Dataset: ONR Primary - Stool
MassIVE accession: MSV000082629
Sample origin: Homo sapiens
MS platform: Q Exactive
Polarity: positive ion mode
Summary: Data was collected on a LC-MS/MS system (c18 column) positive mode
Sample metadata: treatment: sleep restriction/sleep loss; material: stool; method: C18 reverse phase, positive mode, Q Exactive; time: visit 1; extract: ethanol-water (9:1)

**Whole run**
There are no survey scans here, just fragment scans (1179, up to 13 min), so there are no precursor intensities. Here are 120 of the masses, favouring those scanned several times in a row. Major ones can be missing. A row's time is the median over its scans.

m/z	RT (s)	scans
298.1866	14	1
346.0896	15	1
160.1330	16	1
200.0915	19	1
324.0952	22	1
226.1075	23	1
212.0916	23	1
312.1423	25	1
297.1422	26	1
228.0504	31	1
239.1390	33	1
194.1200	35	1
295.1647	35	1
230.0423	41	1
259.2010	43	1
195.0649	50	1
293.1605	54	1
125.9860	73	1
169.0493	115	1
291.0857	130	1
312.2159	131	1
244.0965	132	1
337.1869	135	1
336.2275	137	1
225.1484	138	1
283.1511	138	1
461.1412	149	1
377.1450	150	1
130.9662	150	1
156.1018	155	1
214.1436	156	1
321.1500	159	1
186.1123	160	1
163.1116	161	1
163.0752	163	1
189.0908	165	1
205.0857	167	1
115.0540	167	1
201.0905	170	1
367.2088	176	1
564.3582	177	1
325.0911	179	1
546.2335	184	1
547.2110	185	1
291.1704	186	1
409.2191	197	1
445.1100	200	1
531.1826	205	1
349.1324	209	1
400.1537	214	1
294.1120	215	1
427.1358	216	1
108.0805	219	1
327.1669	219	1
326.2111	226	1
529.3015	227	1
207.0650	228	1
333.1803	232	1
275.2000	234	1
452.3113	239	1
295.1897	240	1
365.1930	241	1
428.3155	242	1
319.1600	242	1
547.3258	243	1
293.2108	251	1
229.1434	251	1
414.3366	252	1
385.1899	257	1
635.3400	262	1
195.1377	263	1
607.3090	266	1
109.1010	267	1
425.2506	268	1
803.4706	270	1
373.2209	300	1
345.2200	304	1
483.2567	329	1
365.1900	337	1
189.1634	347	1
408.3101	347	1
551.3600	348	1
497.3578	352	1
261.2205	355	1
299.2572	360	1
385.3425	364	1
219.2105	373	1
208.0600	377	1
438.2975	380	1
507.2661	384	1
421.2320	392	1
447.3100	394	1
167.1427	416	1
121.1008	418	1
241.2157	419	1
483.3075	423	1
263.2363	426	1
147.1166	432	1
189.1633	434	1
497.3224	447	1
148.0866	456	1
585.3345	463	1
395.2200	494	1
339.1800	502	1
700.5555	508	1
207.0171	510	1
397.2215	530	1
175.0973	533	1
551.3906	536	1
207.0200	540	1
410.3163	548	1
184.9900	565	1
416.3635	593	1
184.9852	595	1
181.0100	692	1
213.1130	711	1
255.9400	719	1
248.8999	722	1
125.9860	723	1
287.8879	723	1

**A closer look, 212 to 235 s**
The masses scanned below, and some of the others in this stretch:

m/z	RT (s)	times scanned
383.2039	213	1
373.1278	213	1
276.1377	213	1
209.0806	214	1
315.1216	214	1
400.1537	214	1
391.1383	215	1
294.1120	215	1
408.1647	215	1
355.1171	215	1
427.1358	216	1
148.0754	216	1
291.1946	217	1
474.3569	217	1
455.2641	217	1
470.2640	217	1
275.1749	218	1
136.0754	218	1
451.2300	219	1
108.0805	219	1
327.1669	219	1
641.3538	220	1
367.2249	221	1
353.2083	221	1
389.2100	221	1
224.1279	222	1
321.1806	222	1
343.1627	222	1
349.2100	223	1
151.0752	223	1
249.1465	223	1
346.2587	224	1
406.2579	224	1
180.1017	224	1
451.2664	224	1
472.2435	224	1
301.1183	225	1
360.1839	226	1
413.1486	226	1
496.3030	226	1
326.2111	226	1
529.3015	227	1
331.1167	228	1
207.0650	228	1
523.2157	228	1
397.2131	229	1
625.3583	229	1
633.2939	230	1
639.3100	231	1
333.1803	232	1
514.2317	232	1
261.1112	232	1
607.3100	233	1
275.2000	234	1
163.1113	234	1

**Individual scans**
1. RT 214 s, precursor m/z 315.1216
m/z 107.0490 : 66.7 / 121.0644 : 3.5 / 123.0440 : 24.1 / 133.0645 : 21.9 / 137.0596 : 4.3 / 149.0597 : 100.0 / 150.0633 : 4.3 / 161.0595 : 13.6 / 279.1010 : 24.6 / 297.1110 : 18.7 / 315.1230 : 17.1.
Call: C18H19O5+; most likely C18H18O5 as [M+H]+. No structure assigned.
Peaks:
107.0490 = C7H7O+
123.0440 = C7H7O2+
133.0645 = C9H9O+
137.0596 = C8H9O2+
149.0597 = C9H9O2+
161.0595 = C10H9O2+
279.1010 = C18H15O3+ loss of 2 H2O
297.1110 = C18H17O4+ loss of H2O
315.1230 = C18H19O5+ precursor
Possible structures for C18H18O5 [M+H]+ (probability):
4-Hydroxyenterolactone, O=C1OCC(Cc2cccc(O)c2)C1Cc1ccc(O)c(O)c1, p=0.23
4'-Hydroxyenterolactone, O=C1OCC(Cc2ccc(O)c(O)c2)C1Cc1cccc(O)c1, p=0.20
5-Hydroxyenterolactone, O=C1OCC(Cc2cccc(O)c2)C1Cc1cc(O)cc(O)c1, p=0.06
2'-Hydroxyenterolactone, O=C1OCC(Cc2cccc(O)c2O)C1Cc1cccc(O)c1, p=0.05
something else, p=0.46

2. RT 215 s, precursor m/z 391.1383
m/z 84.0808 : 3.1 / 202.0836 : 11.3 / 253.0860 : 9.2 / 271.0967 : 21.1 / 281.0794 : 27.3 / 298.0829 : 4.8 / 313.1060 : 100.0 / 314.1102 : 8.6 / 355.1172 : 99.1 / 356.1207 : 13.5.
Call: C20H23O8+; most likely C20H22O8 as [M+H]+. No structure assigned.
Peaks:
253.0860 = C16H13O3+
271.0967 = C16H15O4+
313.1060 = C18H17O5+ loss of C2H6O3
355.1172 = C20H19O6+ loss of 2 H2O
Possible structures for C20H22O8 [M+H]+ (probability):
COc1cc(CCC(=O)O)cc(-c2cc(CCC(=O)O)cc(OC)c2O)c1O, p=0.30
COc1ccc(-c2c(CCC(=O)O)cc(OC)c(OC)c2OC)c(C(=O)O)c1, p=0.04
something else, p=0.66

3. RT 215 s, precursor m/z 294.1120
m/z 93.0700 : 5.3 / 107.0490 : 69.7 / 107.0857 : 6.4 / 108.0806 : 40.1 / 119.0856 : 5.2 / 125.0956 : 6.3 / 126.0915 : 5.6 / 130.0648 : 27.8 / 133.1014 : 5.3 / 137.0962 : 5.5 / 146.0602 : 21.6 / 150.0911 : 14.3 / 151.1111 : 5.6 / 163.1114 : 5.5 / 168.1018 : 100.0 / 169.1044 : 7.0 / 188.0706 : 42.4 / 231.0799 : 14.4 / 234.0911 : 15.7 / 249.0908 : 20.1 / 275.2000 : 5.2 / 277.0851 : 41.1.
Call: Composition C18H16NO3+; not identified further.
Peaks:
93.0700 = C7H9+
107.0490 = C7H7O+
107.0857 = C8H11+
108.0806 = C7H10N+
119.0856 = C9H11+
130.0648 = C9H8N+
146.0602 = C9H8NO+
188.0706 = C11H10NO2+
231.0799 = C17H11O+ loss of CH5NO2
234.0911 = C16H12NO+ loss of C2H4O2
249.0908 = C17H13O2+ loss of CH3NO
277.0851 = C18H13O3+ loss of NH3

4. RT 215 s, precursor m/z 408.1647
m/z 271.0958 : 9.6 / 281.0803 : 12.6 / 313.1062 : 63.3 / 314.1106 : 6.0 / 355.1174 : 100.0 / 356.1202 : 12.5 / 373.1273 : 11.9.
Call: Appears at about the same time as scan 2, and the two masses fit one molecule, C20H22O8, as [M+H]+ there and [M+NH4]+ here. [M+NH4]+ of C20H22O8; best candidate, uncertain: COc1cc(CCC(=O)O)cc(-c2cc(CCC(=O)O)cc(OC)c2O)c1O.
Peaks:
271.0958 = C16H15O4+
281.0803 = C17H13O4+
313.1062 = C18H17O5+
355.1174 = C20H19O6+ loss of 2 H2O + NH3
373.1273 = C20H21O7+ loss of H2O + NH3
Possible structures for C20H22O8 [M+NH4]+ (probability):
COc1cc(CCC(=O)O)cc(-c2cc(CCC(=O)O)cc(OC)c2O)c1O, p=0.64
something else, p=0.36

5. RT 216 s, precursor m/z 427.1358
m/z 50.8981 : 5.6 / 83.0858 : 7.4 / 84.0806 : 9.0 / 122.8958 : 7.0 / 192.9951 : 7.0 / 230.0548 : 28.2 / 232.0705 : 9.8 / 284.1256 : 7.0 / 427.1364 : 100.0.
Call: Low-mass fragments fit 84.0806 C5H10N+, 83.0858 C6H11+. Often a marker: 84.0806 (lysine or pipecolate immonium); isomers are possible. No formula scored well. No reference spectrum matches.

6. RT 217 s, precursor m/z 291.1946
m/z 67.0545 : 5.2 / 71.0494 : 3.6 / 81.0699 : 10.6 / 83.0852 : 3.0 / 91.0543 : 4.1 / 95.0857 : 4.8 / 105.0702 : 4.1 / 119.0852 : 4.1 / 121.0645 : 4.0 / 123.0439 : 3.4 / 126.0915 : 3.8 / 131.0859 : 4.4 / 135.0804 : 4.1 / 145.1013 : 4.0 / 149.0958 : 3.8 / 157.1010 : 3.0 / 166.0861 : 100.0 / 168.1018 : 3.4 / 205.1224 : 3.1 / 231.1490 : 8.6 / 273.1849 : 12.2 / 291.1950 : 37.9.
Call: Composition C18H27O3+; not identified further. A better scan would help confirm this. Much of the strong signal is not assigned to this ion.

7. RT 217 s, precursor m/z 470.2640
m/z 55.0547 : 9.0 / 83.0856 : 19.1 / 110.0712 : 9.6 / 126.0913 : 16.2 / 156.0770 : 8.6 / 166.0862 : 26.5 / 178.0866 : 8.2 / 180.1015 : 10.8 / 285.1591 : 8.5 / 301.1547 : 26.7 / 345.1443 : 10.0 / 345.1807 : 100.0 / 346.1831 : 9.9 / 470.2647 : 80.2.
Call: Best ion formula, uncertain: C26H36N3O5+. Possibly formed in the source.
Peaks:
55.0547 = C4H7+
83.0856 = C6H11+
110.0712 = C5H8N3+
126.0913 = C7H12NO+
156.0770 = C6H10N3O2+
166.0862 = C9H12NO2+
178.0866 = C10H12NO2+
180.1015 = C10H14NO2+
285.1591 = C17H21N2O2+
301.1547 = C17H21N2O3+
345.1443 = C18H21N2O5+
345.1807 = C19H25N2O4+
470.2647 = C26H36N3O5+ precursor

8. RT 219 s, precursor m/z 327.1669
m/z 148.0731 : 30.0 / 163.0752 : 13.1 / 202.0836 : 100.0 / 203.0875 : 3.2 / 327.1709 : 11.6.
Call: Best ion formula, uncertain: C17H24N2NaO3+.
Peaks:
148.0731 = C7H11NNaO+
163.0752 = C10H11O2+
202.0836 = C10H13NNaO2+
327.1709 = C17H24N2NaO3+ precursor

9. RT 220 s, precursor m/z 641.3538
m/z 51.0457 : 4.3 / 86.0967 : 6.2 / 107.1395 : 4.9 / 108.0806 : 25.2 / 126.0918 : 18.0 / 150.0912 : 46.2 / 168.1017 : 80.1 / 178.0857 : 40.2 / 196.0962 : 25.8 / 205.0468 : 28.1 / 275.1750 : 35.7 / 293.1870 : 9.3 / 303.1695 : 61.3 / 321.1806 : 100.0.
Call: Best ion formula, uncertain: C34H49N4O8+. This ion alone may not settle the call.
Peaks:
86.0967 = C5H12N+
108.0806 = C7H10N+
126.0918 = C7H12NO+
150.0912 = C9H12NO+
168.1017 = C9H14NO2+
178.0857 = C10H12NO2+
196.0962 = C10H14NO3+
275.1750 = C16H23N2O2+
293.1870 = C16H25N2O3+
303.1695 = C17H23N2O3+
321.1806 = C17H25N2O4+

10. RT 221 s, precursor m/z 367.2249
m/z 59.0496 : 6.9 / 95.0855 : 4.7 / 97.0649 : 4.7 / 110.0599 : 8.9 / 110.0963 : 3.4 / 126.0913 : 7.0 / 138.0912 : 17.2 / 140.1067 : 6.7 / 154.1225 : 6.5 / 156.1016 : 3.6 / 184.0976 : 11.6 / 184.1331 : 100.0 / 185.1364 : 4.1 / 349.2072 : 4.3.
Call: Low-mass fragments fit 154.1225 C9H16NO+, 140.1067 C8H14NO+, 138.0912 C8H12NO+, 126.0913 C7H12NO+, 110.0599 C6H8NO+, 59.0496 C3H7O+. No formula scored well. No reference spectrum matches.

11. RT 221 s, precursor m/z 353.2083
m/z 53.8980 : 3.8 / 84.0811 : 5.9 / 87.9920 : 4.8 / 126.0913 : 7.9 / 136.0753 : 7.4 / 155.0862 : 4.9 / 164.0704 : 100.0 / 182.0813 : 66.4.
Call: Best ion formula, uncertain: C18H29N2O5+.
Peaks:
84.0811 = C5H10N+
126.0913 = C7H12NO+
136.0753 = C8H10NO+
155.0862 = C12H11+
164.0704 = C9H10NO2+
182.0813 = C9H12NO3+

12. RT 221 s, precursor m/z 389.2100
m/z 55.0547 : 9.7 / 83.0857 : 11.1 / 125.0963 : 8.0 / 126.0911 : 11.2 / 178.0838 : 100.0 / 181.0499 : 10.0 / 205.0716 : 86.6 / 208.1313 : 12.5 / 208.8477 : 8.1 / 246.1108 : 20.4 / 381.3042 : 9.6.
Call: Low-mass fragments fit 126.0911 C7H12NO+, 125.0963 C8H13O+, 83.0857 C6H11+, 55.0547 C4H7+. No formula scored well. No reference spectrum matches.

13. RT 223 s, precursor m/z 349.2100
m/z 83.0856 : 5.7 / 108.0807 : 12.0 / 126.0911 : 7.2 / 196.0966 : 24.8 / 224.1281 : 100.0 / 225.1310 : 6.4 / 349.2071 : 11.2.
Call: Low-mass fragments fit 126.0911 C7H12NO+, 108.0807 C7H10N+, 83.0856 C6H11+. No formula scored well. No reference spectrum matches.

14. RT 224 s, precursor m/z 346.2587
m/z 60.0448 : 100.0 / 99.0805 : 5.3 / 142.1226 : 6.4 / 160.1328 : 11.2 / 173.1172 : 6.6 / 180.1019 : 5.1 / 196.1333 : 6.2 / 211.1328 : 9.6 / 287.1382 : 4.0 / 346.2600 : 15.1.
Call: Best ion formula, uncertain: C18H36NO5+. A better scan would help confirm this.
Peaks:
60.0448 = C2H6NO+
99.0805 = C6H11O+
142.1226 = C8H16NO+
160.1328 = C8H18NO2+
173.1172 = C9H17O3+
180.1019 = C10H14NO2+
346.2600 = C18H36NO5+ precursor

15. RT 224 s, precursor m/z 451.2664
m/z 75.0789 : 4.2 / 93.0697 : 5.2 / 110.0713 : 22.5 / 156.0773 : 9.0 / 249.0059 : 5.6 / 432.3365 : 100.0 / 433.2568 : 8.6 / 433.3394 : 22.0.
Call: Low-mass fragments fit 110.0713 C5H8N3+, 93.0697 C7H9+. Often a marker: 110.0713 (histidine immonium); isomers are possible. No formula scored well. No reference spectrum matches.

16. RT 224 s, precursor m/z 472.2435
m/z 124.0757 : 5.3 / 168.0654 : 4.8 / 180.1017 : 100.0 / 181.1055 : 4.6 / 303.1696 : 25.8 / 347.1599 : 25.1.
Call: Tentative formulas, best first: C25H34N3O6+, score 0.55. The first would be C25H33N3O6 as [M+H]+. If C25H34N3O6+: fragment formulas: 347.1599 C18H23N2O5+, 303.1696 C17H23N2O3+, 180.1017 C10H14NO2+, 168.0654 C8H10NO3+, 124.0757 C7H10NO+. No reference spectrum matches.

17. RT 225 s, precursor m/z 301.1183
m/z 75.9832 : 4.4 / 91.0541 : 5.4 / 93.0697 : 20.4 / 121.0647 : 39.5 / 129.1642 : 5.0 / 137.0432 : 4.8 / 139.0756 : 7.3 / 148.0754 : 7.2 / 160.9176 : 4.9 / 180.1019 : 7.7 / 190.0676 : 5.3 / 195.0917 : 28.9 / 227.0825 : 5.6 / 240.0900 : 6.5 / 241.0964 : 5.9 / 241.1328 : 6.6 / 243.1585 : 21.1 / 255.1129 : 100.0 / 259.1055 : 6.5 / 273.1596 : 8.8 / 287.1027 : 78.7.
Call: C16H17N2O4+; most likely C16H16N2O4 as [M+H]+. No structure assigned.
Peaks:
91.0541 = C7H7+
93.0697 = C7H9+
121.0647 = C8H9O+
139.0756 = C8H11O2+
148.0754 = C9H10NO+
180.1019 = C10H14NO2+
195.0917 = C13H11N2+
241.0964 = C14H13N2O2+ loss of C2H4O2
255.1129 = C15H15N2O2+ loss of CH2O2
287.1027 = C15H15N2O4+ loss of CH2
Possible structures for C16H16N2O4 [M+H]+ (probability):
COc1ncccc1C(=O)NC(Cc1ccccc1)C(=O)O, p=0.25
something else, p=0.75

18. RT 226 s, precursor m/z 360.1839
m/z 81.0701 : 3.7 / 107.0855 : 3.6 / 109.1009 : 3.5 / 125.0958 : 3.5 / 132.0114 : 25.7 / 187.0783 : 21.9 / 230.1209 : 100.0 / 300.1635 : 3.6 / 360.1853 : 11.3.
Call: Tentative formulas, best first: C17H30NO5S+, score 0.61. The first would be C17H29NO5S as [M+H]+. If C17H30NO5S+: peaks explained: 230.1209 C11H20NO2S+, 187.0783 C9H15O2S+, 132.0114 C4H6NO2S+. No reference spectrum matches.

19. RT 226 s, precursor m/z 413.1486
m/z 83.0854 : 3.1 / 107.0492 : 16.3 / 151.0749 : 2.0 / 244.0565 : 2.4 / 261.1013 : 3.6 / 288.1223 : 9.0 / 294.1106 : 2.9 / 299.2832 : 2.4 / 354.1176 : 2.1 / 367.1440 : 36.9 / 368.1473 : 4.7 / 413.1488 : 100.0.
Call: C25H21N2O4+; most likely C25H20N2O4 as [M+H]+. No structure assigned.
Peaks:
83.0854 = C6H11+
107.0492 = C7H7O+
151.0749 = C9H11O2+
261.1013 = C17H13N2O+
367.1440 = C24H19N2O2+ loss of CH2O2
413.1488 = C25H21N2O4+ precursor

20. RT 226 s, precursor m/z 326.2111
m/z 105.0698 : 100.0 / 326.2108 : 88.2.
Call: Best ion formula, uncertain: C21H28NO2+.
Peaks:
105.0698 = C8H9+
326.2108 = C21H28NO2+ precursor

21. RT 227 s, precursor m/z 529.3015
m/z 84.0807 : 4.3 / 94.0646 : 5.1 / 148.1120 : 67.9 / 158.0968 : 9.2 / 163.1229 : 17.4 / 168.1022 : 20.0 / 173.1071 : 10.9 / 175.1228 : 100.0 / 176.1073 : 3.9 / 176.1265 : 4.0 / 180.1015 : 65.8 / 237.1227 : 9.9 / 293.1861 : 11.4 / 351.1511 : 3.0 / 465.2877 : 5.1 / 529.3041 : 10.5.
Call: Low-mass fragments fit 173.1071 C11H13N2+, 168.1022 C9H14NO2+, 163.1229 C10H15N2+, 158.0968 C11H12N+, 148.1120 C10H14N+, 94.0646 C6H8N+. Tentative formulas, best first: C28H41N4O6+, score 0.17. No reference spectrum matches.

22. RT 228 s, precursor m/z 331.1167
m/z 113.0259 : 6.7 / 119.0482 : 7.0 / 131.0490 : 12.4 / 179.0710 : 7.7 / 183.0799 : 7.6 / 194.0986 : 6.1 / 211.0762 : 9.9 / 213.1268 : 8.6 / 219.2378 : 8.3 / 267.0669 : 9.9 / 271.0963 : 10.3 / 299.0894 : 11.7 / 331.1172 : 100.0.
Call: Best ion formula, uncertain: C18H19O6+.
Peaks:
119.0482 = C8H7O+
131.0490 = C9H7O+
179.0710 = C10H11O3+
183.0799 = C13H11O+
211.0762 = C14H11O2+
213.1268 = C15H17O+
271.0963 = C16H15O4+ loss of C2H4O2
331.1172 = C18H19O6+ precursor
Possible structures (probability):
Roseopurpurin C, COC1(C)C(O)C(=O)C(C)=C2OC(=O)c3c(C)cc(O)c(C)c3OC21 as [M+H-H2O]+, p=0.08
Simplicildone A, COCc1c(O)cc(C)c2c1Oc1c(C)cc(O)c(C)c1OC2=O as [M+H]+, p=0.04
COC(=O)C1C(OC)=C(OC)C(=O)C1=C(O)C=Cc1ccccc1 as [M+H]+ (in silico), p=0.03
something else, p=0.85

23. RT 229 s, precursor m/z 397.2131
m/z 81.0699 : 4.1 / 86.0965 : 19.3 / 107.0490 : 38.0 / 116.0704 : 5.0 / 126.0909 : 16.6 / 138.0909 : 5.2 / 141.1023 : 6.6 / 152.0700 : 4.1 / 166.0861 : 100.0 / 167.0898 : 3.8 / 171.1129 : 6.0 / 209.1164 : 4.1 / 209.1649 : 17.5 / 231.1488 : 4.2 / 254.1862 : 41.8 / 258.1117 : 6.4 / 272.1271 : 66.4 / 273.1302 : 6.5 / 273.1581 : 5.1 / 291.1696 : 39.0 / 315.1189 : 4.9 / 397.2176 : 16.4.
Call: Best ion formula, uncertain: C23H29N2O4+.
Peaks:
81.0699 = C6H9+
86.0965 = C5H12N+
107.0490 = C7H7O+
116.0704 = C5H10NO2+
126.0909 = C7H12NO+
138.0909 = C8H12NO+
141.1023 = C7H13N2O+
152.0700 = C8H10NO2+
166.0861 = C9H12NO2+
171.1129 = C8H15N2O2+
209.1164 = C12H17O3+
209.1649 = C12H21N2O+
231.1488 = C14H19N2O+
258.1117 = C15H16NO3+
272.1271 = C16H18NO3+
291.1696 = C16H23N2O3+

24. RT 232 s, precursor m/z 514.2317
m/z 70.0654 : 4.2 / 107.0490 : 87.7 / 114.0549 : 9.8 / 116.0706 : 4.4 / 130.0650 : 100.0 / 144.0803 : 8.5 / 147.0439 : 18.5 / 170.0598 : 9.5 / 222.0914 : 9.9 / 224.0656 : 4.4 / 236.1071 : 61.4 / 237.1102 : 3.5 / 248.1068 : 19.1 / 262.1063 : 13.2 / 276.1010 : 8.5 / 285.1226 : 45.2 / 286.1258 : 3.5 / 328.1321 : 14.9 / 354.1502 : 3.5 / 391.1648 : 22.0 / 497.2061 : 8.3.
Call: C30H32N3O5+; most likely C30H31N3O5 as [M+H]+. No structure assigned. Class: Carboxylic acids and derivatives.
Peaks:
70.0654 = C4H8N+
107.0490 = C7H7O+
114.0549 = C5H8NO2+
116.0706 = C5H10NO2+
130.0650 = C9H8N+
144.0803 = C10H10N+
147.0439 = C9H7O2+
170.0598 = C11H8NO+
222.0914 = C15H12NO+
224.0656 = C9H10N3O4+
236.1071 = C16H14NO+
248.1068 = C17H14NO+
262.1063 = C14H16NO4+
276.1010 = C18H14NO2+
285.1226 = C16H17N2O3+
328.1321 = C22H18NO2+
391.1648 = C23H23N2O4+
497.2061 = C30H29N2O5+ loss of NH3

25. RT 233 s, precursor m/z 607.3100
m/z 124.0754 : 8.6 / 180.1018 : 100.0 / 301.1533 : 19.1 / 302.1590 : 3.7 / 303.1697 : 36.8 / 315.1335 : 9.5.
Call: Best ion formula, uncertain: C33H43N4O7+.
Peaks:
124.0754 = C7H10NO+
180.1018 = C10H14NO2+
303.1697 = C17H23N2O3+
315.1335 = C17H19N2O4+

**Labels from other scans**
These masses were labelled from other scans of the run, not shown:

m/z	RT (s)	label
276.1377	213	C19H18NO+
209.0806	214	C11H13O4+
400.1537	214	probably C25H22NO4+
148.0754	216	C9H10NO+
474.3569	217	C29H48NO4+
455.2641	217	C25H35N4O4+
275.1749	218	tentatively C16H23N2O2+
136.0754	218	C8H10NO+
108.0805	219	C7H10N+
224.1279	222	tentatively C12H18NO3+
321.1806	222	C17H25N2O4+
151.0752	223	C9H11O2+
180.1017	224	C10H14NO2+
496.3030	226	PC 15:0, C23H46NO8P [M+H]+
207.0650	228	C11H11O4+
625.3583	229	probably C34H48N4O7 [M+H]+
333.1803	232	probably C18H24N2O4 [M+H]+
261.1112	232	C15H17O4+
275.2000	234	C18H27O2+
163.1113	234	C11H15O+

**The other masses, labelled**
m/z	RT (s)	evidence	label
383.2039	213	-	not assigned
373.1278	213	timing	probably [M+H-H2O]+ of the molecule that gives 408.1647 (C20H22O8)
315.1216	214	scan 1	probably C18H18O5 [M+H]+
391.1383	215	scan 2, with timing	probably [M+H]+ of the molecule that gives 408.1647 (C20H22O8)
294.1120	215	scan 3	C18H16NO3+
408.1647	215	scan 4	tentatively COc1cc(CCC(=O)O)cc(-c2cc(CCC(=O)O)cc(OC)c2O)c1O, C20H22O8 [M+NH4]+
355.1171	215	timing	probably [M+H-2H2O]+ of the molecule that gives 408.1647 (C20H22O8)
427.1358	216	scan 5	not assigned
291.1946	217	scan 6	probably C18H27O3+ (the spectrum may be mixed)
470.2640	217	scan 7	tentatively C26H36N3O5+
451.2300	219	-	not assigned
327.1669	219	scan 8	tentatively C17H24N2NaO3+
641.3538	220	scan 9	tentatively C34H49N4O8+
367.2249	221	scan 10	not assigned
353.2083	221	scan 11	tentatively C18H29N2O5+
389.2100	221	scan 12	not assigned
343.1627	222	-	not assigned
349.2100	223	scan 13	not assigned
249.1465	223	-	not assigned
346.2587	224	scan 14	tentatively C18H36NO5+
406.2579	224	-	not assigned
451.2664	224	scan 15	not assigned
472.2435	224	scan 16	not assigned
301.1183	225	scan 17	probably C16H16N2O4 [M+H]+
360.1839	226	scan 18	not assigned
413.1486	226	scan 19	probably C25H20N2O4 [M+H]+
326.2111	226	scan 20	tentatively C21H28NO2+
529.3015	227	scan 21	not assigned
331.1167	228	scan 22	tentatively C18H19O6+
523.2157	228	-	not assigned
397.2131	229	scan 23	tentatively C23H29N2O4+
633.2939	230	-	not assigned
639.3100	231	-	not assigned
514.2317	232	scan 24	probably C30H31N3O5 [M+H]+
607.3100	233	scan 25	tentatively C33H43N4O7+

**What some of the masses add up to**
- At 215 s, 4 masses probably come from one molecule, tentatively COc1cc(CCC(=O)O)cc(-c2cc(CCC(=O)O)cc(OC)c2O)c1O (C20H22O8): 408.1647 [M+NH4]+, 391.1383 [M+H]+, 373.1278 [M+H-H2O]+ and 355.1171 [M+H-2H2O]+.